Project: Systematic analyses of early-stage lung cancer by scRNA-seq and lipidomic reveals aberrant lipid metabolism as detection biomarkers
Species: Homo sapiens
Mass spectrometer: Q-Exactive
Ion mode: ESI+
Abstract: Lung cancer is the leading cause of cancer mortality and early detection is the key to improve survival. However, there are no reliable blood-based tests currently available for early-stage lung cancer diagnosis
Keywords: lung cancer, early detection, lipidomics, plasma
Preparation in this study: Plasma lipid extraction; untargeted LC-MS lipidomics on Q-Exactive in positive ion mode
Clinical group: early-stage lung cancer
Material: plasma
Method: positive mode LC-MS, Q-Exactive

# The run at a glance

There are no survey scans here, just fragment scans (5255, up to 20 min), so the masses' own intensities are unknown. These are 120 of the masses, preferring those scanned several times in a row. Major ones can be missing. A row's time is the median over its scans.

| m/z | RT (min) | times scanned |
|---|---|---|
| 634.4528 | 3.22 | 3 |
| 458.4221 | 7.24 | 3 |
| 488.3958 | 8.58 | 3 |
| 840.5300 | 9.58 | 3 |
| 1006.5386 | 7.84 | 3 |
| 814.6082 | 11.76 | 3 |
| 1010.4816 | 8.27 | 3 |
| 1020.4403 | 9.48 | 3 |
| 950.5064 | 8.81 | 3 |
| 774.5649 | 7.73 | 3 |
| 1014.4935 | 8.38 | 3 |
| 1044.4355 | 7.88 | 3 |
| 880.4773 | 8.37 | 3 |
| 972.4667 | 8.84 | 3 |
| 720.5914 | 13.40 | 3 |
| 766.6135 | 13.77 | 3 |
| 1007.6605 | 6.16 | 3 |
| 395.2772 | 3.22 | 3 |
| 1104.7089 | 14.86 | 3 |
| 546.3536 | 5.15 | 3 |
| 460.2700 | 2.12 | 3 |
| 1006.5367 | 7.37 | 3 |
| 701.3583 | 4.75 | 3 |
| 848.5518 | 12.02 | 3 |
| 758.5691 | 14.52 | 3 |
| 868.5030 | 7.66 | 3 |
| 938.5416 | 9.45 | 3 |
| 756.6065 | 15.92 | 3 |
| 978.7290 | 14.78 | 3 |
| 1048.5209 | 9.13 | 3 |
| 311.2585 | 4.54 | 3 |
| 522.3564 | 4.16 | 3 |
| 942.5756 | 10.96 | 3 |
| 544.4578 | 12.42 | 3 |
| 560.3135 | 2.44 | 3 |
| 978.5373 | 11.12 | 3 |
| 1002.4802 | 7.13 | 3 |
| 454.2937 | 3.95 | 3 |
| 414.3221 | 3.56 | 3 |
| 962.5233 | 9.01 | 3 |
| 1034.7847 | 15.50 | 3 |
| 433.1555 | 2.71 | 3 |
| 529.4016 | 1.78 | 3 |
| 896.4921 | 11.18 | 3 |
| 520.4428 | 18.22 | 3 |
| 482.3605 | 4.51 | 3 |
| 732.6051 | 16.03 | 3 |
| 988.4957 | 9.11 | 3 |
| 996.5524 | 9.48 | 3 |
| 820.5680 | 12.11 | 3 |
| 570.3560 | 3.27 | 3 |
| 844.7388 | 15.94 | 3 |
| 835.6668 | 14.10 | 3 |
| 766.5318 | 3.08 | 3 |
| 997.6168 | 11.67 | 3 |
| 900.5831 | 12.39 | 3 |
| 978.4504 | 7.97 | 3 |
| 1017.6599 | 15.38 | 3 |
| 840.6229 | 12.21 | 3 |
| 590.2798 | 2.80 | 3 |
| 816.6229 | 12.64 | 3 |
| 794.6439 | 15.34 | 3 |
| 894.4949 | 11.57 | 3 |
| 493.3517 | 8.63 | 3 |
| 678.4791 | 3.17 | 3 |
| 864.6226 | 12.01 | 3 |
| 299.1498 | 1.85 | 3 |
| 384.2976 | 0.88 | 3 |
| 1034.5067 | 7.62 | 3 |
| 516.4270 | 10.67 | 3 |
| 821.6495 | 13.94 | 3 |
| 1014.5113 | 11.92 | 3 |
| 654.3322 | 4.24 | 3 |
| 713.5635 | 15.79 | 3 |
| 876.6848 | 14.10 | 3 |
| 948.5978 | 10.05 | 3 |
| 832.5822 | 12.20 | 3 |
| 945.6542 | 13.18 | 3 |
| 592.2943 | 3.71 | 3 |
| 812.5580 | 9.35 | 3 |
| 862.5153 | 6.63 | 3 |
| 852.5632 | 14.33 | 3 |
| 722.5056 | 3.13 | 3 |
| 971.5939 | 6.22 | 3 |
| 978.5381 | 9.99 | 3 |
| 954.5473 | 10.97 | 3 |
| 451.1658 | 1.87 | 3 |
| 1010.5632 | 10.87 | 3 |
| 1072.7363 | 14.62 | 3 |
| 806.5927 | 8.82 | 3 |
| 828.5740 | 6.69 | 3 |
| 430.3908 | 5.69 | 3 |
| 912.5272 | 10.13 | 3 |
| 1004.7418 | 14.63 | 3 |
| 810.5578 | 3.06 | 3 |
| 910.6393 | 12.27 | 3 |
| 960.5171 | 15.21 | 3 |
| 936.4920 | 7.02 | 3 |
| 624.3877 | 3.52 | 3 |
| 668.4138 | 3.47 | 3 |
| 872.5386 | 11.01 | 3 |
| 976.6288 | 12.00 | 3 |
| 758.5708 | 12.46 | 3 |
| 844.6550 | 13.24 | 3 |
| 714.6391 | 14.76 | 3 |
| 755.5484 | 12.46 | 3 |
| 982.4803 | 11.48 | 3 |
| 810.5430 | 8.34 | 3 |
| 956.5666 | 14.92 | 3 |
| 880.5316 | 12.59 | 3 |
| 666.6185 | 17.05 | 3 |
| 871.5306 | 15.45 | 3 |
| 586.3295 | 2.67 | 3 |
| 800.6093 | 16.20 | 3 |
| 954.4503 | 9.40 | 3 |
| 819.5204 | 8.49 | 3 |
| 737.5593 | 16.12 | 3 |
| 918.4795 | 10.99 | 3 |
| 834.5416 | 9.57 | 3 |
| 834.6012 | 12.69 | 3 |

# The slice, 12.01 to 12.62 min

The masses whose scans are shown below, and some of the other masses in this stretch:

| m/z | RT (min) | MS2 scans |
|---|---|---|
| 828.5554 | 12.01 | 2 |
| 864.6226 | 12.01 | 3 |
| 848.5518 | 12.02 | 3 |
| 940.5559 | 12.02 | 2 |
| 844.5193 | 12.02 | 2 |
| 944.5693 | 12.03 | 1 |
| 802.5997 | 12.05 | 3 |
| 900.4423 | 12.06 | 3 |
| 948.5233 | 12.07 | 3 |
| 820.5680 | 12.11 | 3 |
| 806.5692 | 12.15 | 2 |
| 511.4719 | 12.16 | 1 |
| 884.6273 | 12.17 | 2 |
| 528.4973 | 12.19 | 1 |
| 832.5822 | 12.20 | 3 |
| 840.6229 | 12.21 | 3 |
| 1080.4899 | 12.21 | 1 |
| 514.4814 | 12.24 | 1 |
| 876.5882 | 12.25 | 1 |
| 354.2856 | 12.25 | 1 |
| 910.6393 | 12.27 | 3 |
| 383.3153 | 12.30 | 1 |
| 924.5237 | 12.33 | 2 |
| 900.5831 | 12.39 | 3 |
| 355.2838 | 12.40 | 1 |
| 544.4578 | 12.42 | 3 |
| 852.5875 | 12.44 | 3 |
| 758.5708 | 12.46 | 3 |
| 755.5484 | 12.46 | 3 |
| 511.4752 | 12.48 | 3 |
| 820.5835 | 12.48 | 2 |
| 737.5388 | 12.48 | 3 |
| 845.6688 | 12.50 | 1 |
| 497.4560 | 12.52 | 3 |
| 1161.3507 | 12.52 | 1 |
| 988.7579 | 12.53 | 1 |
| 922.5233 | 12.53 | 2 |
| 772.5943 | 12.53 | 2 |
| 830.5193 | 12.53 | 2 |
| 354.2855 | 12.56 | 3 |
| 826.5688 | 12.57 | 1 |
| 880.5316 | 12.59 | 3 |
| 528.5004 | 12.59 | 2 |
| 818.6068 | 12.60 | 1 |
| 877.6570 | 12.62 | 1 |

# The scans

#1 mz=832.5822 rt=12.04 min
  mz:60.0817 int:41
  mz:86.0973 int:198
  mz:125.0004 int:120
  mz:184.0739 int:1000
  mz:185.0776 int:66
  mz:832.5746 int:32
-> Level 3: PC 40:7 | C48H82NO8P | [M+H]+.
Assigned peaks: 60.0817 C3H10N+ | 86.0973 C5H12N+ | 125.0004 C2H6O4P+

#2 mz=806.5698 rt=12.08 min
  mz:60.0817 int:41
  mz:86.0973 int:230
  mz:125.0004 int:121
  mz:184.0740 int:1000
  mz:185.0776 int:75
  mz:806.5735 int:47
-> PC 38:6, C46H80NO8P, [M+H]+; phosphatidylcholine by its class-specific fragments.
Assigned peaks: 60.0817 C3H10N+ | 86.0973 C5H12N+ | 125.0004 C2H6O4P+ | 806.5735 precursor

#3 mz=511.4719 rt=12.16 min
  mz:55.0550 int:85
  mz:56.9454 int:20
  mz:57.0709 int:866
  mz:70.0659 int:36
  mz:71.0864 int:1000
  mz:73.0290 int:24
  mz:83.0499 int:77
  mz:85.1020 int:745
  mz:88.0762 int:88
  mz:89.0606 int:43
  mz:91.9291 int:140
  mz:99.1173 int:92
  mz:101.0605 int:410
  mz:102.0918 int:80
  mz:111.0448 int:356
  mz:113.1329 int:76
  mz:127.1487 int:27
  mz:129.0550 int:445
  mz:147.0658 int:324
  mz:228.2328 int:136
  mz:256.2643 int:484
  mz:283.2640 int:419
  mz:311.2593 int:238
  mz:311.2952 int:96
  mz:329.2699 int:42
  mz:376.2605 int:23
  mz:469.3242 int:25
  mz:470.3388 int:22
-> The ion is C32H63O4+. Estimated probability 0.99.
Assigned peaks: 55.0550 C4H7+ | 57.0709 C4H9+ | 71.0864 C5H11+ | 83.0499 C5H7O+ | 85.1020 C6H13+ | 99.1173 C7H15+ | 101.0605 C5H9O2+ | 111.0448 C6H7O2+ | 113.1329 C8H17+ | 129.0550 C6H9O3+ | 147.0658 C6H11O4+ | 283.2640 C18H35O2+ | 311.2593 C19H35O3+ | 311.2952 C20H39O2+ | 329.2699 C19H37O4+

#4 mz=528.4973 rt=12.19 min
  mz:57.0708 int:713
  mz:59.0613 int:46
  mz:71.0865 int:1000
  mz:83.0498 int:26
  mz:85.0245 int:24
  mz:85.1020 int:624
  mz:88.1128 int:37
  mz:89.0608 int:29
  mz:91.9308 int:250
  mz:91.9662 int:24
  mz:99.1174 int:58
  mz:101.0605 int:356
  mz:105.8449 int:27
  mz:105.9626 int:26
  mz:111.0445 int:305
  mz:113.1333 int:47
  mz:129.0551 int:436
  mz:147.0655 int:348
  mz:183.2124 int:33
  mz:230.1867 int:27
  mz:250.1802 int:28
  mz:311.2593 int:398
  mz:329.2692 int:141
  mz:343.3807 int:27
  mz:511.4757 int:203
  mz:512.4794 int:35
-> Ion C32H66NO4+, likely [M+NH4]+ of C32H62O4; structure open. Estimated probability 0.99. Class: Fatty Acyls.
Assigned peaks: 57.0708 C4H9+ | 71.0865 C5H11+ | 85.1020 C6H13+ | 99.1174 C7H15+ | 101.0605 C5H9O2+ | 111.0445 C6H7O2+ | 113.1333 C8H17+ | 129.0551 C6H9O3+ | 147.0655 C6H11O4+ | 329.2692 C19H37O4+ | 511.4757 C32H63O4+ (NH3 lost)
Candidates for C32H62O4 [M+NH4]+, with the chance of each: bis(11-methyldodecyl) hexanedioate, CC(C)CCCCCCCCCCOC(=O)CCCCC(=O)OCCCCCCCCCCC(C)C, p=0.23 | ditridecyl hexanedioate, CCCCCCCCCCCCCOC(=O)CCCCC(=O)OCCCCCCCCCCCCC, p=0.06 | bis(3-butylnonyl) hexanedioate, CCCCCCC(CCCC)CCOC(=O)CCCCC(=O)OCCC(CCCC)CCCCCC, p=0.05 | something else, p=0.66

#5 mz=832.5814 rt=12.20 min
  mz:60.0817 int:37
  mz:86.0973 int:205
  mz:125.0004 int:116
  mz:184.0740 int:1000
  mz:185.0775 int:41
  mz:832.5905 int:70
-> [M+H]+ of PC 40:7, C48H82NO8P. Estimated probability 0.93.
Assigned peaks: 86.0973 C5H12N+ | 125.0004 C2H6O4P+ | 832.5905 precursor

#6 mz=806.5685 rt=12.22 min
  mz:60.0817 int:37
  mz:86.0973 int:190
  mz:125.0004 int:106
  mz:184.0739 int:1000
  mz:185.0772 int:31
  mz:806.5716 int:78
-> phosphatidylcholine; PC 38:6; C46H80NO8P; [M+H]+.
Assigned peaks: 86.0973 C5H12N+ | 125.0004 C2H6O4P+ | 806.5716 precursor

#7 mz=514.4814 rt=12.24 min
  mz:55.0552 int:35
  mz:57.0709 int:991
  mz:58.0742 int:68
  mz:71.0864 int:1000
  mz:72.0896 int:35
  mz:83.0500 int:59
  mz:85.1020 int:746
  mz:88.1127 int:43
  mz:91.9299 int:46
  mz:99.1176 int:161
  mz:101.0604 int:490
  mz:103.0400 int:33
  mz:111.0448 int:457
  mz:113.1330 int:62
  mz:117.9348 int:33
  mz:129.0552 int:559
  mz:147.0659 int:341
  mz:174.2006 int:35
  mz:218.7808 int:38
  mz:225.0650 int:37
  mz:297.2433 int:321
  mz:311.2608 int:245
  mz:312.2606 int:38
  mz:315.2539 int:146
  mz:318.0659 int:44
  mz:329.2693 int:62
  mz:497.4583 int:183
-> Ion C31H64NO4+, likely [M+NH4]+ of C31H60O4; structure open. Estimated probability 0.99.
Assigned peaks: 57.0709 C4H9+ | 71.0864 C5H11+ | 83.0500 C5H7O+ | 85.1020 C6H13+ | 99.1176 C7H15+ | 101.0604 C5H9O2+ | 111.0448 C6H7O2+ | 113.1330 C8H17+ | 129.0552 C6H9O3+ | 147.0659 C6H11O4+ | 315.2539 C18H35O4+ | 329.2693 C19H37O4+ | 497.4583 C31H61O4+ (NH3 lost)
Candidates for C31H60O4 [M+NH4]+, with the chance of each: 1-O-dodecyl 6-O-tridecyl hexanedioate, CCCCCCCCCCCCCOC(=O)CCCCC(=O)OCCCCCCCCCCCC, p=0.11 | CC(C)CCCCCCCCCCOC(=O)CCCCC(=O)OCCCCCCCCCC(C)C (in silico), p=0.04 | something else, p=0.85

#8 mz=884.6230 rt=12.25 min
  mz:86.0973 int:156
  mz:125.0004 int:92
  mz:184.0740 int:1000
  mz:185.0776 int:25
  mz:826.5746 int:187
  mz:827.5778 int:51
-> Lipid: PC 44:9 (C52H86NO8P, [M+H]+). Sum composition; the individual chains are not resolved.
Assigned peaks: 86.0973 C5H12N+ | 125.0004 C2H6O4P+ | 826.5746 C49H81NO7P+ (C3H6O lost)

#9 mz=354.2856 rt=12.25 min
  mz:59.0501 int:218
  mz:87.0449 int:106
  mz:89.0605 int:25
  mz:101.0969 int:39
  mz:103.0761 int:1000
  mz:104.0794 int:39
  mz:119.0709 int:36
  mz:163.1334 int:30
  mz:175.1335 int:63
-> Ion C17H40NO6+, likely [M+NH4]+ of C17H36O6; structure open. Estimated probability 0.95.
Assigned peaks: 59.0501 C3H7O+ | 87.0449 C4H7O2+ | 103.0761 C5H11O2+ | 175.1335 C9H19O3+
Candidates for C17H36O6 [M+NH4]+, with the chance of each: CCCCOCCOCCOCOCCOCCOCCCC, p=0.42 | something else, p=0.58

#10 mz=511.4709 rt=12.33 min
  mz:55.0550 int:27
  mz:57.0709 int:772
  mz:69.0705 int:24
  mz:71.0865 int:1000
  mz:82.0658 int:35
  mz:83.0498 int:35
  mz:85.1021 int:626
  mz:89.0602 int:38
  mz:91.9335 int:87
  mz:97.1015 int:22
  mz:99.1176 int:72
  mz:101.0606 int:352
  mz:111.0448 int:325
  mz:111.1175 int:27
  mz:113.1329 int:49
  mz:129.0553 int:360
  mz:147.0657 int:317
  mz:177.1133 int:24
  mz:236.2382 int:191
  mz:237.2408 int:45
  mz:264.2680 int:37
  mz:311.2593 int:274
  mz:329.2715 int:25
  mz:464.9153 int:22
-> The ion is C32H63O4+. Estimated probability 0.95. Class: Fatty Acyls.
Assigned peaks: 57.0709 C4H9+ | 71.0865 C5H11+ | 85.1021 C6H13+ | 99.1176 C7H15+ | 101.0606 C5H9O2+ | 111.0448 C6H7O2+ | 113.1329 C8H17+ | 129.0553 C6H9O3+ | 147.0657 C6H11O4+ | 311.2593 C19H35O3+

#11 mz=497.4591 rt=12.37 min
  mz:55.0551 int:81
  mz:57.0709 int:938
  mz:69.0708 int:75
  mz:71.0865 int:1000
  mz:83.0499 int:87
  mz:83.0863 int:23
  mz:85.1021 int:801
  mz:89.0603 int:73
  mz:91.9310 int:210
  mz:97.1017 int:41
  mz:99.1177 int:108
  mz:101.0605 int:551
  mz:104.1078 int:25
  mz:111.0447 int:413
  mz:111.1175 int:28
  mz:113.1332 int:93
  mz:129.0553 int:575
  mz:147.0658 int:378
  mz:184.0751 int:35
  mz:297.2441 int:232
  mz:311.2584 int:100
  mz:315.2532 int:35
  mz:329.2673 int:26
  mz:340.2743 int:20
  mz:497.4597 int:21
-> The ion is C31H61O4+. Estimated probability 0.99.
Assigned peaks: 55.0551 C4H7+ | 57.0709 C4H9+ | 69.0708 C5H9+ | 71.0865 C5H11+ | 83.0499 C5H7O+ | 85.1021 C6H13+ | 97.1017 C7H13+ | 99.1177 C7H15+ | 101.0605 C5H9O2+ | 111.0447 C6H7O2+ | 113.1332 C8H17+ | 129.0553 C6H9O3+ | 147.0658 C6H11O4+ | 297.2441 C18H33O3+ | 311.2584 C19H35O3+ | 497.4597 precursor

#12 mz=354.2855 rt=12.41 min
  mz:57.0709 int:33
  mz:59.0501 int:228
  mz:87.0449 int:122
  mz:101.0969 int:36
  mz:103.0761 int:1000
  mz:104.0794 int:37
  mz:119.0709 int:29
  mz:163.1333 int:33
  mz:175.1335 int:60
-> Ion C17H40NO6+, likely [M+NH4]+ of C17H36O6; structure open. Estimated probability 0.95. Class: Organooxygen compounds.
Assigned peaks: 59.0501 C3H7O+ | 87.0449 C4H7O2+ | 103.0761 C5H11O2+ | 175.1335 C9H19O3+
Candidates for C17H36O6 [M+NH4]+, with the chance of each: CCCCOCCOCCOCOCCOCCOCCCC, p=0.42 | something else, p=0.58

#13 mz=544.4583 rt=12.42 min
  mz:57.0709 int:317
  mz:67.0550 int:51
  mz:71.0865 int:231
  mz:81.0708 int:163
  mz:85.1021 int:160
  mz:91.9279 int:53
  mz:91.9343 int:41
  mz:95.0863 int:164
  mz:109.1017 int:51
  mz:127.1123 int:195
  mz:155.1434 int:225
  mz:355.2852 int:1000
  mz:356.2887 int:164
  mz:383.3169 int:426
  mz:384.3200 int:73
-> Ion C31H62NO6+, likely [M+NH4]+ of C31H58O6; structure open. Estimated probability 1.00.
Assigned peaks: 57.0709 C4H9+ | 67.0550 C5H7+ | 71.0865 C5H11+ | 81.0708 C6H9+ | 85.1021 C6H13+ | 95.0863 C7H11+ | 109.1017 C8H13+ | 127.1123 C8H15O+ | 155.1434 C10H19O+ | 355.2852 C21H39O4+ | 383.3169 C23H43O4+

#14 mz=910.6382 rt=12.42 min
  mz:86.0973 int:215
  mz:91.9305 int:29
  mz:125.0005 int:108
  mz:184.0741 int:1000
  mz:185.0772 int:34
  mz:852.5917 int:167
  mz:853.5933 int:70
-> PC 46:10, C54H88NO8P, [M+H]+; phosphatidylcholine by its class-specific fragments.
Assigned peaks: 86.0973 C5H12N+ | 125.0005 C2H6O4P+ | 852.5917 C51H83NO7P+ (C3H6O lost)

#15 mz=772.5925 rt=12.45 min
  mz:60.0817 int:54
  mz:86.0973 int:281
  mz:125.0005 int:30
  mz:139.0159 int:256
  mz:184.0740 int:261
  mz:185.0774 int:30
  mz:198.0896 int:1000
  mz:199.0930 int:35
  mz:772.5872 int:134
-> The ion is C43H83NO8P+. Estimated probability 0.99.
Assigned peaks: 60.0817 C3H10N+ | 86.0973 C5H12N+ | 139.0159 C3H8O4P+ | 198.0896 C6H17NO4P+ | 772.5872 precursor
Candidates for C43H83NO8P [M]+, with the chance of each: CCCCCC=CCC=CCCCCCCCC(=O)OC(COC(=O)CCCCCCCCCCCCCCC)COP(=O)(OC)OCC[N+](C)(C)C (in silico), p=0.16 | something else, p=0.84

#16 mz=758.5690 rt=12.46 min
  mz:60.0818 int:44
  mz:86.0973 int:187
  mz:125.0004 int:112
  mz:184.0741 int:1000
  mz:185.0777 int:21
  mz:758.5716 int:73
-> [M+H]+ of PC 34:2, C42H80NO8P (rule-based lipid annotation). Only the total of carbons and double bonds is known.
Assigned peaks: 60.0818 C3H10N+ | 86.0973 C5H12N+ | 125.0004 C2H6O4P+ | 758.5716 precursor

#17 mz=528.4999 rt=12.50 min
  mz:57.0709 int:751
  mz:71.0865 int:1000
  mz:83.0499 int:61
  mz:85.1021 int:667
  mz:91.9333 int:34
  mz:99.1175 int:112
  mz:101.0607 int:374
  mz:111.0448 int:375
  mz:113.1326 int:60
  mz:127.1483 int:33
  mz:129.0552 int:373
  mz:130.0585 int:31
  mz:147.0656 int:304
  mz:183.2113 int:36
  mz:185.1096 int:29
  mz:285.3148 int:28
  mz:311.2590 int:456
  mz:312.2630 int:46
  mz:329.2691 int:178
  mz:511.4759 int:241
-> Ion C32H66NO4+, likely [M+NH4]+ of C32H62O4; structure open. Estimated probability 0.99. Class: Fatty Acyls.
Assigned peaks: 57.0709 C4H9+ | 71.0865 C5H11+ | 83.0499 C5H7O+ | 85.1021 C6H13+ | 99.1175 C7H15+ | 101.0607 C5H9O2+ | 111.0448 C6H7O2+ | 113.1326 C8H17+ | 129.0552 C6H9O3+ | 147.0656 C6H11O4+ | 329.2691 C19H37O4+ | 511.4759 C32H63O4+ (NH3 lost)
Candidates for C32H62O4 [M+NH4]+, with the chance of each: bis(11-methyldodecyl) hexanedioate, CC(C)CCCCCCCCCCOC(=O)CCCCC(=O)OCCCCCCCCCCC(C)C, p=0.23 | ditridecyl hexanedioate, CCCCCCCCCCCCCOC(=O)CCCCC(=O)OCCCCCCCCCCCCC, p=0.06 | bis(3-butylnonyl) hexanedioate, CCCCCCC(CCCC)CCOC(=O)CCCCC(=O)OCCC(CCCC)CCCCCC, p=0.05 | something else, p=0.66

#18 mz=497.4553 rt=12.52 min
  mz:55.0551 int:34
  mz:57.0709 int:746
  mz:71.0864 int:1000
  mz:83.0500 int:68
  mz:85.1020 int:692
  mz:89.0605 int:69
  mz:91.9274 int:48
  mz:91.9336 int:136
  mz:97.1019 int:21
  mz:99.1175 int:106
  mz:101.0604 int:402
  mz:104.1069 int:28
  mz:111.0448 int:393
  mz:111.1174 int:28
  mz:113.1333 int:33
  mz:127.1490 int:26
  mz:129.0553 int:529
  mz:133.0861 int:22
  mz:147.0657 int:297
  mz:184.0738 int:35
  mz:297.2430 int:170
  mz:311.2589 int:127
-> The ion is C31H61O4+. Estimated probability 0.99.
Assigned peaks: 57.0709 C4H9+ | 71.0864 C5H11+ | 83.0500 C5H7O+ | 85.1020 C6H13+ | 99.1175 C7H15+ | 101.0604 C5H9O2+ | 111.0448 C6H7O2+ | 129.0553 C6H9O3+ | 147.0657 C6H11O4+ | 297.2430 C18H33O3+ | 311.2589 C19H35O3+

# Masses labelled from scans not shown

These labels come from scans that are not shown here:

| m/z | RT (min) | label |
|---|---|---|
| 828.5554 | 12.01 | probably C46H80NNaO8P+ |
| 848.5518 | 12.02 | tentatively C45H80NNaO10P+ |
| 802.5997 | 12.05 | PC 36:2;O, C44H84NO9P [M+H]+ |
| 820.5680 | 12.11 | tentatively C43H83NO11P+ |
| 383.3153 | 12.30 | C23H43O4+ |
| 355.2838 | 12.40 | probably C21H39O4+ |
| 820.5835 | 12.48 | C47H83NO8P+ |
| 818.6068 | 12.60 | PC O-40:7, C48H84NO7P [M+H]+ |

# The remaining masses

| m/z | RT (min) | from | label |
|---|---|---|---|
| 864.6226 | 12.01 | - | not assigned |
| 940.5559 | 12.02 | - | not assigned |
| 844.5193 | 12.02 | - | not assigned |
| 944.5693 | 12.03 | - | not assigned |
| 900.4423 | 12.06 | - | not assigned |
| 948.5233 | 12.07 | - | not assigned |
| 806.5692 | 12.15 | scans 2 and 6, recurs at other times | PC 38:6, C46H80NO8P [M+H]+ (perhaps background, or a peak's tail) |
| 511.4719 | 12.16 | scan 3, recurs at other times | C32H63O4+ (perhaps background, or a peak's tail) |
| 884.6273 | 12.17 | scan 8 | PC 44:9, C52H86NO8P [M+H]+ |
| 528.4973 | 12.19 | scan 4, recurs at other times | probably C32H62O4 [M+NH4]+ (perhaps background, or a peak's tail) |
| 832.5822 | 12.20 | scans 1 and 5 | PC 40:7, C48H82NO8P [M+H]+ |
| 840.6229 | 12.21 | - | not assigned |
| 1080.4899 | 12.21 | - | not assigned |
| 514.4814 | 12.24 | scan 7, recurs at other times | probably C31H60O4 [M+NH4]+ (perhaps background, or a peak's tail) |
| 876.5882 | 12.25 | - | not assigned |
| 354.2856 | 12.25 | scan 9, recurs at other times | probably C17H36O6 [M+NH4]+ (perhaps background, or a peak's tail) |
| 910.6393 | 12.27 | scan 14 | PC 46:10, C54H88NO8P [M+H]+ |
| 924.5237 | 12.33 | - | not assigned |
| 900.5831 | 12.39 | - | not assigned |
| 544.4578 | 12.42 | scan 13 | probably C31H58O6 [M+NH4]+ |
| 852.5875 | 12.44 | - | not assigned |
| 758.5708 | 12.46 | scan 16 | PC 34:2, C42H80NO8P [M+H]+ |
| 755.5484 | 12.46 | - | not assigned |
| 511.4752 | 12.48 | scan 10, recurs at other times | C32H63O4+ (perhaps background, or a peak's tail) |
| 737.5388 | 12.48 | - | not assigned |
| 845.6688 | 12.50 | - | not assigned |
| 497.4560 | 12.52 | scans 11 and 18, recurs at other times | C31H61O4+ (perhaps background, or a peak's tail) |
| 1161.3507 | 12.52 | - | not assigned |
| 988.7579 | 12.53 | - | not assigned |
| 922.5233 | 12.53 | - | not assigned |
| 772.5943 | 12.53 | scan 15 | C43H83NO8P+ |
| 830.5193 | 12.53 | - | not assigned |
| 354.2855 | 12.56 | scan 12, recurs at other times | probably C17H36O6 [M+NH4]+ (perhaps background, or a peak's tail) |
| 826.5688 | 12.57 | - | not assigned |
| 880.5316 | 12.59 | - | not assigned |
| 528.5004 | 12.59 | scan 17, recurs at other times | probably C32H62O4 [M+NH4]+ (perhaps background, or a peak's tail) |
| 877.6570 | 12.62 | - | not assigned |